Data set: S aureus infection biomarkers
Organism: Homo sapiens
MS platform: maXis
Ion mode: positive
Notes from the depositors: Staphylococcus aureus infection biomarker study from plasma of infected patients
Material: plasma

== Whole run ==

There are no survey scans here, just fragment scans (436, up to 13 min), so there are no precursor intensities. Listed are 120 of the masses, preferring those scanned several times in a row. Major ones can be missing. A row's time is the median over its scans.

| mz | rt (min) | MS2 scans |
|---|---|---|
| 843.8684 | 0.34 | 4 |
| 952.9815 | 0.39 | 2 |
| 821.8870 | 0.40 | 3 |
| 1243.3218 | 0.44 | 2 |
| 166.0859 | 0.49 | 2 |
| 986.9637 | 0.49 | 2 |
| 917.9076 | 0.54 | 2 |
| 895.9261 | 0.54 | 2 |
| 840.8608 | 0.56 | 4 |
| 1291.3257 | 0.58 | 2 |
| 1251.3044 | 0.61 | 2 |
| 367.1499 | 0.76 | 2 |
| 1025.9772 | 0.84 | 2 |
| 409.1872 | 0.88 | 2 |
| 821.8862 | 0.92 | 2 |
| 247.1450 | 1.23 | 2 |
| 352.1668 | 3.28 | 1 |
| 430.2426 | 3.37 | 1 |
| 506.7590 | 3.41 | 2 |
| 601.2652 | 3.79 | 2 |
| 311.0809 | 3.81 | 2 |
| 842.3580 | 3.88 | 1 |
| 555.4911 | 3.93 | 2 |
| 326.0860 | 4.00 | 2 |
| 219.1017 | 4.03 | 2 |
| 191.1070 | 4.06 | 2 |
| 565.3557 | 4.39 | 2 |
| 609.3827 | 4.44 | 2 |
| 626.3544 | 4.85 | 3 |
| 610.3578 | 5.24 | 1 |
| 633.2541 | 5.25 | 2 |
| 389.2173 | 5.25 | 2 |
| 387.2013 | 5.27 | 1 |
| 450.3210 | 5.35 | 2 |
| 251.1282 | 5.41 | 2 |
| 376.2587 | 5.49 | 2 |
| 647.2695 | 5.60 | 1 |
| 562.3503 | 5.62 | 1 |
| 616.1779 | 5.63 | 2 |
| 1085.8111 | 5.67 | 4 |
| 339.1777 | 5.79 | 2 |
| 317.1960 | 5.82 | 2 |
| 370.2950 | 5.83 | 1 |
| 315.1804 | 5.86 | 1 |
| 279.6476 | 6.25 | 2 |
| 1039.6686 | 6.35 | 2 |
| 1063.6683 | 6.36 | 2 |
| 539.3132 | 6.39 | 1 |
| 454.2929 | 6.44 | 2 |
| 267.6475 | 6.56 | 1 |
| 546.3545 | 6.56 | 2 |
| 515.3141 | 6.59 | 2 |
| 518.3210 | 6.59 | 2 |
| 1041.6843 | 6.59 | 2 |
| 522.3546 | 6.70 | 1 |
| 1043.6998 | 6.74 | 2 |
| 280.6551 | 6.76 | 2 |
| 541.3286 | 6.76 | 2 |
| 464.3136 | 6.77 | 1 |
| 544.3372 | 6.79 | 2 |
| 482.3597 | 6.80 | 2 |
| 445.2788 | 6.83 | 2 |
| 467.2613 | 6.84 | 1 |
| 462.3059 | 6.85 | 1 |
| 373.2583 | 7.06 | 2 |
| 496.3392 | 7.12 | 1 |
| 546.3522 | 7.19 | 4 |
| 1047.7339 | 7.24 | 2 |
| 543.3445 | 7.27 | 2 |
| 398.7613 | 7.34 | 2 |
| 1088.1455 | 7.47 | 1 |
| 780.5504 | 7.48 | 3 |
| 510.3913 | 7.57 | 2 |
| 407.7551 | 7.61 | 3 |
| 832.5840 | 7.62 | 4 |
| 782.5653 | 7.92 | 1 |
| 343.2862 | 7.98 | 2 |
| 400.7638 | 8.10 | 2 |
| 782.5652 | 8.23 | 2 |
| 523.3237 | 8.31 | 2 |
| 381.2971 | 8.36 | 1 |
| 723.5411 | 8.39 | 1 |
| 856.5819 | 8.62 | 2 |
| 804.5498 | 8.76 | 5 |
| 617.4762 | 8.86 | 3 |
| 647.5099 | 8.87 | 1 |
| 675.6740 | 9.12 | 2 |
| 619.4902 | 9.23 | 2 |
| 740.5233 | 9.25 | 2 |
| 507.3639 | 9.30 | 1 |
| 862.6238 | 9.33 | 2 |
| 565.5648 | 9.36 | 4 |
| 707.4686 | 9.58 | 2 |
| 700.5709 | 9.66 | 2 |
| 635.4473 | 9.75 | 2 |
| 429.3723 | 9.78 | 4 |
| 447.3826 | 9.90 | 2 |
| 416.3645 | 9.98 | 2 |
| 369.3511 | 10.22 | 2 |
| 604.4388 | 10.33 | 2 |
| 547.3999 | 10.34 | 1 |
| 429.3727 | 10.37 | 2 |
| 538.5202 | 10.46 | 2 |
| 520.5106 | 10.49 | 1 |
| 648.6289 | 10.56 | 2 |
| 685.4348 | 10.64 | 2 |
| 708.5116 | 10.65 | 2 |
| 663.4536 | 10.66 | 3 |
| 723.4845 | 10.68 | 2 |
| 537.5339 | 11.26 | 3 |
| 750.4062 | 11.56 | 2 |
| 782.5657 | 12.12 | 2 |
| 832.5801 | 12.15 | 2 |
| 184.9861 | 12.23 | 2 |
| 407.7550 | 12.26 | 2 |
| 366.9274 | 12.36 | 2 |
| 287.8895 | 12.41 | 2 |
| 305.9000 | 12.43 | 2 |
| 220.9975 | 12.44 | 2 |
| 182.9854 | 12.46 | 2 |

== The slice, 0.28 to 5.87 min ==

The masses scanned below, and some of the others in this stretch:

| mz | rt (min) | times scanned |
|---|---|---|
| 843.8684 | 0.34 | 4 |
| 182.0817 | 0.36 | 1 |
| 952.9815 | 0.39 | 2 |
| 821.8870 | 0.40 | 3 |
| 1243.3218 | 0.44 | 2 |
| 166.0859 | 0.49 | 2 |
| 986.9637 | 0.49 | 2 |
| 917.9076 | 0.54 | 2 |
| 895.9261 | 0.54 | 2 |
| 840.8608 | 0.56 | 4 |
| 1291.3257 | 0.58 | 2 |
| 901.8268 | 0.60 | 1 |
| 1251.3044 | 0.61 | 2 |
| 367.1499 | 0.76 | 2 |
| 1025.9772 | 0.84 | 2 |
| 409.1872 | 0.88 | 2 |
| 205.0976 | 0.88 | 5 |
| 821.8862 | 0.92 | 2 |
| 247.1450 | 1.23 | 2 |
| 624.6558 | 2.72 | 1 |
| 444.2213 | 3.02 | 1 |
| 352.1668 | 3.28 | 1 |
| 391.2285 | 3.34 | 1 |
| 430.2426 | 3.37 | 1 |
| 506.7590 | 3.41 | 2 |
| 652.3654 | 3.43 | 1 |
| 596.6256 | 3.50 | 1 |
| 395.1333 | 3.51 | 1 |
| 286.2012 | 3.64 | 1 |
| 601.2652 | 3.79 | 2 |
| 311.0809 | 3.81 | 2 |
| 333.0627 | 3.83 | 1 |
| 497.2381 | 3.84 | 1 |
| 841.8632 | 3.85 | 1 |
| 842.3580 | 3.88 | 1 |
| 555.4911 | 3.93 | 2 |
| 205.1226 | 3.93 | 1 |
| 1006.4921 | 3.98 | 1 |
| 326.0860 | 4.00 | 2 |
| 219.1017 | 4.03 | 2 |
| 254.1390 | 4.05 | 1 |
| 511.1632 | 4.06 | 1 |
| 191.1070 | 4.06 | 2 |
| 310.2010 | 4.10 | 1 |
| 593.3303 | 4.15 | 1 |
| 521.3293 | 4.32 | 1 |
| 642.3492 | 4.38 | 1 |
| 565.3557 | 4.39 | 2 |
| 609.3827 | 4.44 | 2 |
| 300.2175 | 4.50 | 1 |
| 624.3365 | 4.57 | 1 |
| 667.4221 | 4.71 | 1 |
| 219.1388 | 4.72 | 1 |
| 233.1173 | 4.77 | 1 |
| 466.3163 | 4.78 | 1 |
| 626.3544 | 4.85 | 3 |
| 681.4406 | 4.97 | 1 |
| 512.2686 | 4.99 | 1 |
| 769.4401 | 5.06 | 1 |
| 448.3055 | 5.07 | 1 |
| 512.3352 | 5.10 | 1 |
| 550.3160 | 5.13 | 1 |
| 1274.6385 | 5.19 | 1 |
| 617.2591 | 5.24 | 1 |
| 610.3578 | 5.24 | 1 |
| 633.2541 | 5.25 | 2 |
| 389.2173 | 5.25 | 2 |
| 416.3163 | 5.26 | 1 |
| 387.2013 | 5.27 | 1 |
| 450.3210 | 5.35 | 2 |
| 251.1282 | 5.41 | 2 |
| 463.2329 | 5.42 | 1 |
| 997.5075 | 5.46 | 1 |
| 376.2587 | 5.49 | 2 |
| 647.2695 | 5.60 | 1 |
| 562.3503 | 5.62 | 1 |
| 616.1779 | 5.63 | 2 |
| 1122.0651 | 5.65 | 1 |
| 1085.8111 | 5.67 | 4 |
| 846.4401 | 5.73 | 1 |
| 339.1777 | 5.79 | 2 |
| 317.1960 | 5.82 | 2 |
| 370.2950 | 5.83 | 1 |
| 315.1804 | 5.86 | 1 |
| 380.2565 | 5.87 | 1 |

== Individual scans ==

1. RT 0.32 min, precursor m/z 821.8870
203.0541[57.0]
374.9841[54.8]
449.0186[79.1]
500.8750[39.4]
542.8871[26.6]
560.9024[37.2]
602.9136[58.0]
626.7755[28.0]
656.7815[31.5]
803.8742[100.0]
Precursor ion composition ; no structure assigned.

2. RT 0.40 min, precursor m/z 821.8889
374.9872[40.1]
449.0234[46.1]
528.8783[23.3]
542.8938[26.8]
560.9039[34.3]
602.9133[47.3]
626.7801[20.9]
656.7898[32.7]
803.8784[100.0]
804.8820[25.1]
C19H26I3N3O9, [M+H]+: Iohexol or an isomer (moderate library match). CC(=O)N(CC(O)CO)c1c(I)c(C(=O)NCC(O)CO)c(I)c(C(=O)NCC(O)CO)c1I. Compound class: Benzenoids > Benzene and substituted derivatives.

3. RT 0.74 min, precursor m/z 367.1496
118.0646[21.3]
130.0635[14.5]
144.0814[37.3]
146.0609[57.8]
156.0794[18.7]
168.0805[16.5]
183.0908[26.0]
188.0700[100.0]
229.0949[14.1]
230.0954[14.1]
Assigned product ions: 188.0700 C11H10NO2+, 183.0908 C12H11N2+, 168.0805 C12H10N+, 146.0609 C9H8NO+, 144.0814 C10H10N+, 118.0646 C8H8N+. Tentative: 1-beta-D-Glucopyranosyl-L-tryptophan (C17H22N2O7, [M+H]+), c1(CC(N)C(=O)O)cn(C2OC(CO)C(O)C(O)C2O)c2ccccc12, or a close isomer.

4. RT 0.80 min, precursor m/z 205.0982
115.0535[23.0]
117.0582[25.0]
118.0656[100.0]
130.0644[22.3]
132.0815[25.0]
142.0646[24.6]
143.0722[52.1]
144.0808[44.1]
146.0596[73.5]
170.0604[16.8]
Peaks explained: 146.0596 C9H8NO+, 144.0808 C10H10N+, 118.0656 C8H8N+. Level 2: Tryptophan | C11H12N2O2 | [M+H]+ | NC(Cc1c[nH]c2ccccc12)C(=O)O. Belongs to Organoheterocyclic compounds > Indoles and derivatives.

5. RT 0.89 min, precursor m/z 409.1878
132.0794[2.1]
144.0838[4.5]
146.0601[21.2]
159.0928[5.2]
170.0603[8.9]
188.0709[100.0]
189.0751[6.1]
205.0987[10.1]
Assigned product ions: 205.0987 C11H13N2O2+, 188.0709 C11H10NO2+, 170.0603 C11H8NO+, 159.0928 C10H11N2+, 146.0601 C9H8NO+. The ion is C22H25N4O4+. Class: Indoles and derivatives.

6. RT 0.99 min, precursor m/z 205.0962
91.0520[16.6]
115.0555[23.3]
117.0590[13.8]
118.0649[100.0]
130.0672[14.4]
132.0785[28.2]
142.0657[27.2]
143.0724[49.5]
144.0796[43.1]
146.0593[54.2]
Peaks explained: 146.0593 C9H8NO+, 142.0657 C10H8N+, 118.0649 C8H8N+. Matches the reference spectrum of Tryptophan. Formula C11H12N2O2, ion [M+H]+, structure NC(Cc1c[nH]c2ccccc12)C(=O)O.

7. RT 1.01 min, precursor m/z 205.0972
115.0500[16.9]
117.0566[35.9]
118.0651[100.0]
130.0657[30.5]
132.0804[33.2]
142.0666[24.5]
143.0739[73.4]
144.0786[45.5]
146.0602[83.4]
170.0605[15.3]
Fragment formulas: 146.0602 C9H8NO+, 132.0804 C9H10N+, 118.0651 C8H8N+. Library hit: Tryptophan; C11H12N2O2; [M+H]+; NC(Cc1c[nH]c2ccccc12)C(=O)O.

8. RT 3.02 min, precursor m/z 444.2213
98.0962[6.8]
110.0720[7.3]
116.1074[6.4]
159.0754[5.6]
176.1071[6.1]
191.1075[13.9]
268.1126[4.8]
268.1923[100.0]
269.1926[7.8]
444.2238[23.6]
Peaks explained: 269.1926 C19H25O+, 268.1923 C15H26NO3+, 191.1075 C12H15O2+. C21H34NO9+; most likely C21H33NO9 as [M+H]+. No structure assigned.
Structure candidates for C21H33NO9 [M+H]+, most likely first: COCCc1ccc(OCC(CNC(C)C)OC2OC(C(=O)O)C(O)C(O)C2O)cc1 (in silico) 0.22 | other 0.78

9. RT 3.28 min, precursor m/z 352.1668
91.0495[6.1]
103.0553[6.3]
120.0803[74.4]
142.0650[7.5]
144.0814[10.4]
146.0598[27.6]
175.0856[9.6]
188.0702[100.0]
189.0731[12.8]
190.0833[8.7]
Fragments: 188.0702 C11H10NO2+, 146.0598 C9H8NO+, 144.0814 C10H10N+, 120.0803 C8H10N+. [M+H]+ of C20H21N3O3; probably H-phe-trp-oh, NC(Cc1ccccc1)C(=O)NC(Cc1c[nH]c2ccccc12)C(=O)O or a near isomer. Class: Carboxylic acids and derivatives.

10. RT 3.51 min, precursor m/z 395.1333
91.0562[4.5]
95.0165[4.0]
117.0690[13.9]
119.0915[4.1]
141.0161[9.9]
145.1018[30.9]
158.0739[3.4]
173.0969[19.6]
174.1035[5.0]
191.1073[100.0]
Fragments: 191.1073 C12H15O2+, 173.0969 C12H13O+, 145.1018 C11H13+, 117.0690 C9H9+. Tentative composition C19H23O9+.

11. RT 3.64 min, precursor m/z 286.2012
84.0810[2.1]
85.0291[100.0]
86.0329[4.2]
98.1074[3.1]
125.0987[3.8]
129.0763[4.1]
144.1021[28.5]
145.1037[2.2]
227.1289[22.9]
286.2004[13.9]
[M+H]+ of CAR 8:1, C15H27NO4 (rule-based lipid annotation). Double-bond position and branching are not determined.

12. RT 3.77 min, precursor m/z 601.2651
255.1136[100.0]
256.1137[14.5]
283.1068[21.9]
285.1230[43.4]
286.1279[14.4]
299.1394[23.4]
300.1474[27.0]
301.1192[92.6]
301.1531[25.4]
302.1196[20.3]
Fragment formulas: 302.1196 C20H16NO2+, 301.1192 C16H17N2O4+, 299.1394 C17H19N2O3+, 285.1230 C16H17N2O3+, 283.1068 C16H15N2O3+, 255.1136 C15H15N2O2+. C33H37N4O7+; most likely C33H36N4O7 as [M+H]+. No structure assigned. Class: Tetrapyrroles and derivatives.

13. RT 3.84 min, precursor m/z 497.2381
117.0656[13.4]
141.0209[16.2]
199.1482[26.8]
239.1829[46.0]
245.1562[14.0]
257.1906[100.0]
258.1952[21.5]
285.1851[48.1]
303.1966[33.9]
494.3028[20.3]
Fragments with one fitting formula: 117.0656 C4H9N2O2+. No confident formula. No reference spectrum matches.

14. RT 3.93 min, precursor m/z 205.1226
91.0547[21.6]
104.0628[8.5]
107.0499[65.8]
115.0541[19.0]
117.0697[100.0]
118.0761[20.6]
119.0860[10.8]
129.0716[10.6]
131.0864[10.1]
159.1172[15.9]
Fragment formulas: 117.0697 C9H9+, 107.0499 C7H7O+. The ion is C13H17O2+. Class: Phenylpropanoic acids.

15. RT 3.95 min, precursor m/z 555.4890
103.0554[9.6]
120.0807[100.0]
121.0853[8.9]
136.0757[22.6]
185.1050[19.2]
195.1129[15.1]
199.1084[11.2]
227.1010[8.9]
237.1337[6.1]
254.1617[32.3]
Peaks explained: 136.0757 C8H10NO+, 120.0807 C8H10N+. Tentative composition C36H63N2O2+.

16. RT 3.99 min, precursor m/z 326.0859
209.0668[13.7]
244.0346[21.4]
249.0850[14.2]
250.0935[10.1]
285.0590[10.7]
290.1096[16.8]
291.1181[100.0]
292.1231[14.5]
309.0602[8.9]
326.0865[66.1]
Losses: C2H3N (acetonitrile) to 285.0590. Neutral formula C18H13ClFN3 ([M+H]+); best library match Midazolam, SMILES Cc1ncc2n1-c1ccc(Cl)cc1C(c1ccccc1F)=NC2.

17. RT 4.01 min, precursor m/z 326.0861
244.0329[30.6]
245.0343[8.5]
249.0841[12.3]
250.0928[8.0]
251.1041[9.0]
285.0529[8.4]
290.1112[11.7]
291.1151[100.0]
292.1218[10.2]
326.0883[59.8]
Assigned ions: 249.0841 C16H10FN2+, 244.0329 C14H8ClFN+. Formula C18H13ClFN3, ion [M+H]+. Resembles Midazolam (Cc1ncc2n1-c1ccc(Cl)cc1C(c1ccccc1F)=NC2) but not peak for peak; possibly an isomer.

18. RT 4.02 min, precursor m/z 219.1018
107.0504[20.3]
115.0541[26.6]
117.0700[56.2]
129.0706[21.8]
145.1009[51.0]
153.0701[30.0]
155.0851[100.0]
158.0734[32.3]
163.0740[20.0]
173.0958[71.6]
Fragments: 173.0958 C12H13O+, 155.0851 C12H11+, 153.0701 C12H9+, 145.1009 C11H13+, 117.0700 C9H9+, 115.0541 C9H7+. C13H15O3+; most likely C13H14O3 as [M+H]+. No structure assigned.
Structure candidates for C13H14O3 [M+H]+, most likely first: 2-(2-methyl-3-oxo-1,2-dihydroinden-5-yl)propanoic acid, CC1Cc2ccc(C(C)C(=O)O)cc2C1=O 0.13 | other 0.87

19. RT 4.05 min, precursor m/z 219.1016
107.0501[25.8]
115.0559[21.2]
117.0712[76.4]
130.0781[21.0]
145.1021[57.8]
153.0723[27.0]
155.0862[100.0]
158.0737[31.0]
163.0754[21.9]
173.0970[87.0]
Peaks explained: 173.0970 C12H13O+, 163.0754 C10H11O2+, 155.0862 C12H11+, 145.1021 C11H13+, 117.0712 C9H9+, 107.0501 C7H7O+. C13H15O3+; most likely C13H14O3 as [M+H]+. No structure assigned.
Structure candidates for C13H14O3 [M+H]+, most likely first: 2-(2-methyl-3-oxo-1,2-dihydroinden-5-yl)propanoic acid, CC1Cc2ccc(C(C)C(=O)O)cc2C1=O 0.13 | other 0.87

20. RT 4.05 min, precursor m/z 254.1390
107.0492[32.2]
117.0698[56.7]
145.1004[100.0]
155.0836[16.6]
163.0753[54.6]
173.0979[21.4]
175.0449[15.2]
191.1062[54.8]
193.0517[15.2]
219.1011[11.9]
Mass differences fit C3H9NO2 to 163.0753. Assigned ions: 145.1004 C11H13+, 117.0698 C9H9+. Likely Ibuprofen carboxy acid, CC(Cc1ccc(C(C)C(=O)O)cc1)C(=O)O (C13H16O4, [M+NH4]+). Class: Phenylpropanoic acids.
Structure candidates for C13H16O4 [M+NH4]+, most likely first: Ibuprofen carboxy acid, CC(Cc1ccc(C(C)C(=O)O)cc1)C(=O)O 0.83 | 2-[3-(1-carboxyethyl)-5-methylphenyl]propanoic acid, Cc1cc(C(C)C(=O)O)cc(C(C)C(=O)O)c1 0.04 | other 0.13

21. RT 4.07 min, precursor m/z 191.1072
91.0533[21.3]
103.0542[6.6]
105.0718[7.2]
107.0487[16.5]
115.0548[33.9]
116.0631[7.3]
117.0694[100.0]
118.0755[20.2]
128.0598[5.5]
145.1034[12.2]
Assigned product ions: 117.0694 C9H9+, 115.0548 C9H7+, 91.0533 C7H7+. The ion is C12H15O2+.

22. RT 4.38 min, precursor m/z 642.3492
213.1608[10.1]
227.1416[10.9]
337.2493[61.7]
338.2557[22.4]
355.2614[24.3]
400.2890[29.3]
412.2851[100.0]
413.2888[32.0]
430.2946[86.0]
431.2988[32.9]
Fragment formulas: 430.2946 C26H40NO4+, 412.2851 C26H38NO3+. Tentatively CC(CCC(=O)NCC(=O)O)C1CCC2C3C(O)CC4CC(OC5OC(C(=O)O)C(O)C(O)C5O)CCC4(C)C3CC(O)C12C or a related isomer (C32H51NO12, [M+H]+). Class: Steroids and steroid derivatives.
Structure candidates for C32H51NO12 [M+H]+, most likely first: CC(CCC(=O)NCC(=O)O)C1CCC2C3C(O)CC4CC(OC5OC(C(=O)O)C(O)C(O)C5O)CCC4(C)C3CC(O)C12C 0.38 | CC(CCC(=O)NCC(=O)O)C1CCC2C3C(O)CC4CC(O)CCC4(C)C3CC(OC3OC(C(=O)O)C(O)C(O)C3O)C12C (in silico) 0.04 | CC(CCC(=O)NCC(=O)O)C1CCC2C3CCC4CC(OC5OC(C(=O)O)C(O)C(O)C5O)CC(O)C4(C)C3CC(O)C12C 0.04 | other 0.54

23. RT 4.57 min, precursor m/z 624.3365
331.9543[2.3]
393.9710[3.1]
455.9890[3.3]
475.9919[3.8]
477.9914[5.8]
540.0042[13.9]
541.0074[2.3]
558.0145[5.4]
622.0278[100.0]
Tentative composition C32H50NO11+. This spectrum alone may not be enough to confirm it. Some main peaks are unassigned, so the spectrum may be mixed.

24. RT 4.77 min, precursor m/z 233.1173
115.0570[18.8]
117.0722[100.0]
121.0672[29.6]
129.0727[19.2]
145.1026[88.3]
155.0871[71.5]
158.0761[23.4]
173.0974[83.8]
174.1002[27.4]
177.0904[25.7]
Mass differences fit C2H4O2 to 173.0974. Fragments with one fitting formula: 155.0871 C12H11+, 145.1026 C11H13+. No confident formula. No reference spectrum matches.

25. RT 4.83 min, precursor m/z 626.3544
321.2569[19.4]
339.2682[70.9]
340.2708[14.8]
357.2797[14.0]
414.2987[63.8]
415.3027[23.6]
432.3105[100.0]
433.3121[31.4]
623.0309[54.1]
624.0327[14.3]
Peaks explained: 432.3105 C26H42NO4+, 357.2797 C24H37O2+, 339.2682 C24H35O+, 321.2569 C24H33+. C32H52NO11+; most likely C32H51NO11 as [M+H]+. No structure assigned.
Structure candidates for C32H51NO11 [M+H]+, most likely first: Glycochenodeoxycholic acid 3-glucuronide, CC(CCC(=O)NCC(=O)O)C1CCC2C3C(O)CC4CC(OC5OC(C(=O)O)C(O)C(O)C5O)CCC4(C)C3CCC12C 0.23 | CC(CCC(=O)NCC(=O)O)C1CCC2C3CCC4CC(OC5OC(C(=O)O)C(O)C(O)C5O)CCC4(C)C3CC(O)C12C (in silico) 0.08 | other 0.69

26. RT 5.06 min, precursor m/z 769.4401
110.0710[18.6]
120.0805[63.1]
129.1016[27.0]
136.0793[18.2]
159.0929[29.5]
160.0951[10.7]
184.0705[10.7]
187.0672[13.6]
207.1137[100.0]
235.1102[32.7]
Fragments with one fitting formula: 120.0805 C8H10N+. Commonly read as 120.0805 (phenylalanine immonium), though other structures fit. No confident formula. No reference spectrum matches.

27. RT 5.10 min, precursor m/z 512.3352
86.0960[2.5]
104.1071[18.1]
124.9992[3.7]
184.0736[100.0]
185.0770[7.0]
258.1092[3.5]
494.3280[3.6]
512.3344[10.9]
Fragments: 184.0736 C5H15NO4P+, 104.1071 C5H14NO+. A weak lead: LPC 16:0;O, C24H50NO8P, [M+H]+.

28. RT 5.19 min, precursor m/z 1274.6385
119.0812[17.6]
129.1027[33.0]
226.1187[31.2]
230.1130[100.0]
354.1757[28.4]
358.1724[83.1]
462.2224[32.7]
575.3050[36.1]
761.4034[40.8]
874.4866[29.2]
Fragments with one fitting formula: 119.0812 C4H11N2O2+. No confident formula. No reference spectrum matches.

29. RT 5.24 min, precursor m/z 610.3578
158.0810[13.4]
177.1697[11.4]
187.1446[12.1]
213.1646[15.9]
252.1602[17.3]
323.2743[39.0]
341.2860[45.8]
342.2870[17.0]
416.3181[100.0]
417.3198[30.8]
Assigned product ions: 416.3181 C26H42NO3+, 341.2860 C24H37O+. Tentatively CC(CCC(=O)NCC(=O)O)C1CCC2C3CCC4CC(OC5OC(C(=O)O)C(O)C(O)C5O)CCC4(C)C3CCC12C or a related isomer (C32H51NO10, [M+H]+). Class: Steroids and steroid derivatives.

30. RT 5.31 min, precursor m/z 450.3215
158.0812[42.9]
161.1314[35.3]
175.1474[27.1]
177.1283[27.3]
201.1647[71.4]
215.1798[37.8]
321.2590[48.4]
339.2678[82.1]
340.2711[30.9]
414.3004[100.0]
Losses: H4O2 (two waters) to 414.3004. Level 2: Glycoursodeoxycholic acid | C26H43NO5 | [M+H]+ | CC(CCC(=O)NCC(=O)O)C1CCC2C3C(O)CC4CC(O)CCC4(C)C3CCC12C Could also be glycodeoxycholic acid (CC(CCC(=O)NCC(=O)O)C1CCC2C3CCC4CC(O)CCC4(C)C3CC(O)C12C). Class: Steroids and steroid derivatives.

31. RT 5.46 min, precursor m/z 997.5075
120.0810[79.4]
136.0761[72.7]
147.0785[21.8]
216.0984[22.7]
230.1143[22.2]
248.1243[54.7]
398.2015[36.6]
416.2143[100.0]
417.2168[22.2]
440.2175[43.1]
Fragments with one fitting formula: 120.0810 C8H10N+. Commonly read as 120.0810 (phenylalanine immonium), though other structures fit. No confident formula. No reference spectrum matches.

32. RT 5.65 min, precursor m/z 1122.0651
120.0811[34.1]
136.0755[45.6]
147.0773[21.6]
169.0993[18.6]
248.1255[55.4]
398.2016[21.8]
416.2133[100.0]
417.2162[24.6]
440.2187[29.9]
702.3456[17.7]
Fragments with one fitting formula: 120.0811 C8H10N+. Commonly read as 120.0811 (phenylalanine immonium), though other structures fit. No confident formula. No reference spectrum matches.

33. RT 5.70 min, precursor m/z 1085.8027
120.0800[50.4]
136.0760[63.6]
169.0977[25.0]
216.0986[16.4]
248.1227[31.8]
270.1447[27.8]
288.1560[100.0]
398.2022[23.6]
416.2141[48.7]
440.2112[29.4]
No confident formula. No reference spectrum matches.

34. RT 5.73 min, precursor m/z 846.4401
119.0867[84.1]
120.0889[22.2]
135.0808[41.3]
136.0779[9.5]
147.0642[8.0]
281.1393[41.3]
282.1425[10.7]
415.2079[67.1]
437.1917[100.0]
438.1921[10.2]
Tentative composition C48H64NO12+. Another ion of the same compound would help confirm this.

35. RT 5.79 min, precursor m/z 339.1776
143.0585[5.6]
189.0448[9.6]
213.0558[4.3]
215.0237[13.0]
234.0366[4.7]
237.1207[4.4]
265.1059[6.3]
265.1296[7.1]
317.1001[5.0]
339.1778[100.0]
The ion is C16H28NaO6+. Another ion of the same compound would help confirm this.

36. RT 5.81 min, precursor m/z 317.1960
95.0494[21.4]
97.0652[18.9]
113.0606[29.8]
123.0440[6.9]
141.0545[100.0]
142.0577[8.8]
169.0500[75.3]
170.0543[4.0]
Fragment formulas: 169.0500 C8H9O4+, 141.0545 C7H9O3+, 113.0606 C6H9O2+, 95.0494 C6H7O+. C16H29O6+; most likely C16H28O6 as [M+H]+. No structure assigned.

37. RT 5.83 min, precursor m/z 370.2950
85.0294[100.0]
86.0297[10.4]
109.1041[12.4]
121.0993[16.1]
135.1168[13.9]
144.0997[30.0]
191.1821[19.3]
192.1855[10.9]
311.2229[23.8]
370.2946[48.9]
Mass differences fit C3H9N to 311.2229. A weak lead: CAR 14:1, C21H40NO4, [M]+. A better scan would help confirm this.

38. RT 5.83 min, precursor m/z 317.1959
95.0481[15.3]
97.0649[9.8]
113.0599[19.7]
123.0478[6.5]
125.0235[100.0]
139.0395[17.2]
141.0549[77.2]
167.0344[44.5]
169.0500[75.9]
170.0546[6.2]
C16H29O6+; most likely C16H28O6 as [M+H]+. No structure assigned. A better scan would help confirm this.

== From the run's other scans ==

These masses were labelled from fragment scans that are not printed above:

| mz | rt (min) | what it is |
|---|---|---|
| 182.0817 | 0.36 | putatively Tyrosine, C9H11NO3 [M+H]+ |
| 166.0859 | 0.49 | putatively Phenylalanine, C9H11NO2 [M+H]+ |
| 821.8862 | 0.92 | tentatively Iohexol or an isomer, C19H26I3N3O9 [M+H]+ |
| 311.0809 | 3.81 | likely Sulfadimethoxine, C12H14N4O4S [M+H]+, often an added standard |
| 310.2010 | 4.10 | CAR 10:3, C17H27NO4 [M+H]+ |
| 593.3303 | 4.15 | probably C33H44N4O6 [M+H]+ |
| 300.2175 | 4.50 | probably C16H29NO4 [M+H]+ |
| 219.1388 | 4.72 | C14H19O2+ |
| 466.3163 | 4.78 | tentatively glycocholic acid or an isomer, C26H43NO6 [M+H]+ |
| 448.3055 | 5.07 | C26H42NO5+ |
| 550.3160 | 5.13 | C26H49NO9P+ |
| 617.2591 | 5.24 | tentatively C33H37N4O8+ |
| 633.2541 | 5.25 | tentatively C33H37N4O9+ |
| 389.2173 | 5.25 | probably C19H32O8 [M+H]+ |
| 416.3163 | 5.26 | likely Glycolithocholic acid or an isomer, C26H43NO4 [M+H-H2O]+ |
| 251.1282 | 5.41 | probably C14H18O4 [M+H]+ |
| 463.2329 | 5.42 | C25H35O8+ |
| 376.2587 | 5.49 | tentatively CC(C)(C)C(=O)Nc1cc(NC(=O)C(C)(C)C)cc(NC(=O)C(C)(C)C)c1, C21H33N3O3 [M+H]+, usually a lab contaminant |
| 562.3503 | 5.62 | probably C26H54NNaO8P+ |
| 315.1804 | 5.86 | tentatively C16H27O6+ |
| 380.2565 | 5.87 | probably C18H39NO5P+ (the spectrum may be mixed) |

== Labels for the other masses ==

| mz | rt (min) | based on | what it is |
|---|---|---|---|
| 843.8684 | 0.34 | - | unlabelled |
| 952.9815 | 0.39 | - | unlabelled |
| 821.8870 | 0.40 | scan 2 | tentatively Iohexol or an isomer, C19H26I3N3O9 [M+H]+ |
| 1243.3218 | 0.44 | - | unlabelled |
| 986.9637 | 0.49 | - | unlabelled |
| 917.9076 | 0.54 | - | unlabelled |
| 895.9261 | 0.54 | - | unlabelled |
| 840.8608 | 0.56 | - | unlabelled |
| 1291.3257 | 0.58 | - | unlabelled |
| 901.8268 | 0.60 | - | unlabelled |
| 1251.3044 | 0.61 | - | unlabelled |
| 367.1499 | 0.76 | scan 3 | tentatively 1-beta-D-Glucopyranosyl-L-tryptophan or an isomer, C17H22N2O7 [M+H]+ |
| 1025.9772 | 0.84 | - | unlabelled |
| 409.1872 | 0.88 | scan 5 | C22H25N4O4+ |
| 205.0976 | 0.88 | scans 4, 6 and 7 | putatively Tryptophan, C11H12N2O2 [M+H]+ |
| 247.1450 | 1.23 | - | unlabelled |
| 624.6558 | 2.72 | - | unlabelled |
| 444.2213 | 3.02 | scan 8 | probably C21H33NO9 [M+H]+ |
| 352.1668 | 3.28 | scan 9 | likely H-phe-trp-oh or an isomer, C20H21N3O3 [M+H]+ |
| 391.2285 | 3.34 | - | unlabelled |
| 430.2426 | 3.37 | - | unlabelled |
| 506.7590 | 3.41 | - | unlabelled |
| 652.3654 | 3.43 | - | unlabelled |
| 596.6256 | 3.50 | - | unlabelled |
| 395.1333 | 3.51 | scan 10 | tentatively C19H23O9+ |
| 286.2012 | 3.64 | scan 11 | CAR 8:1, C15H27NO4 [M+H]+ |
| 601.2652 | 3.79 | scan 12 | probably C33H36N4O7 [M+H]+ |
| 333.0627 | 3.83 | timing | probably [M+Na]+ of the molecule that gives 311.0809 (likely Sulfadimethoxine), often an added standard |
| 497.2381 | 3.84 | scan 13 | unlabelled |
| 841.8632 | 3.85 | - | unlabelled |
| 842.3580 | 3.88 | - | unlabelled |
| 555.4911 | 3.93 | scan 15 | tentatively C36H63N2O2+ |
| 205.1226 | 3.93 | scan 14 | C13H17O2+ |
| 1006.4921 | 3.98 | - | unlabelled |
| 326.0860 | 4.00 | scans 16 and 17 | putatively Midazolam, C18H13ClFN3 [M+H]+ |
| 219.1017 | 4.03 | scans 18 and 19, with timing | probably [M+H-H2O]+ of the molecule that gives 254.1390 (likely Ibuprofen carboxy acid) |
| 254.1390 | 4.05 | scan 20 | likely Ibuprofen carboxy acid, C13H16O4 [M+NH4]+ |
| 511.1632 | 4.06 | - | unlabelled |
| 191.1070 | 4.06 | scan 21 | C12H15O2+ |
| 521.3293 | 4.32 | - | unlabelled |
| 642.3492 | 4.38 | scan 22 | tentatively CC(CCC(=O)NCC(=O)O)C1CCC2C3C(O)CC4CC(OC5OC(C(=O)O)C(O)C(O)C5O)CCC4(C)C3CC(O)C12C or an isomer, C32H51NO12 [M+H]+ |
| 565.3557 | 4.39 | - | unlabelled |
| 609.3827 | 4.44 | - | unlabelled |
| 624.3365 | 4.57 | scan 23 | tentatively C32H50NO11+ (the spectrum may be mixed) |
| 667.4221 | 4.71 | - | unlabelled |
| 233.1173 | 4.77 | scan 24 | unlabelled |
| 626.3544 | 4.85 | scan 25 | probably C32H51NO11 [M+H]+ |
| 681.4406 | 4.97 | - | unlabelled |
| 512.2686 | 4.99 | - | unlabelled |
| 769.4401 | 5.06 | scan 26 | unlabelled |
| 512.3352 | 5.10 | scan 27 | tentatively LPC 16:0;O, C24H50NO8P [M+H]+ |
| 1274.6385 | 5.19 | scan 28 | unlabelled |
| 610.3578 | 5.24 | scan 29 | tentatively CC(CCC(=O)NCC(=O)O)C1CCC2C3CCC4CC(OC5OC(C(=O)O)C(O)C(O)C5O)CCC4(C)C3CCC12C or an isomer, C32H51NO10 [M+H]+ |
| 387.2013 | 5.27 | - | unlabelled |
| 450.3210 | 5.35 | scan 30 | putatively Glycoursodeoxycholic acid or an isomer, C26H43NO5 [M+H]+ |
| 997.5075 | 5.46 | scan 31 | unlabelled |
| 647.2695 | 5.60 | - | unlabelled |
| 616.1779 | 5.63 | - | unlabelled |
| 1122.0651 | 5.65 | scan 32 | unlabelled |
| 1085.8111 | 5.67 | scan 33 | unlabelled |
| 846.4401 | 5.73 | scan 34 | tentatively C48H64NO12+ |
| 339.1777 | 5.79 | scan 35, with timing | probably [M+Na]+ of the molecule that gives 317.1960 (C16H28O6) |
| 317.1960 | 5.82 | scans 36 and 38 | probably C16H28O6 [M+H]+ |
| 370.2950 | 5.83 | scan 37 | tentatively CAR 14:1, C21H40NO4 [M]+ |

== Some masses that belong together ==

- At 3.81 min, 2 masses probably come from one molecule, likely Sulfadimethoxine (C12H14N4O4S), often an added standard: 311.0809 [M+H]+ and 333.0627 [M+Na]+.
- At 4.05 min, 2 masses probably come from one molecule, likely Ibuprofen carboxy acid (C13H16O4): 254.1390 [M+NH4]+ and 219.1017 [M+H-H2O]+.
- At 5.82 min, 2 masses probably come from one molecule, C16H28O6: 317.1960 [M+H]+ and 339.1777 [M+Na]+.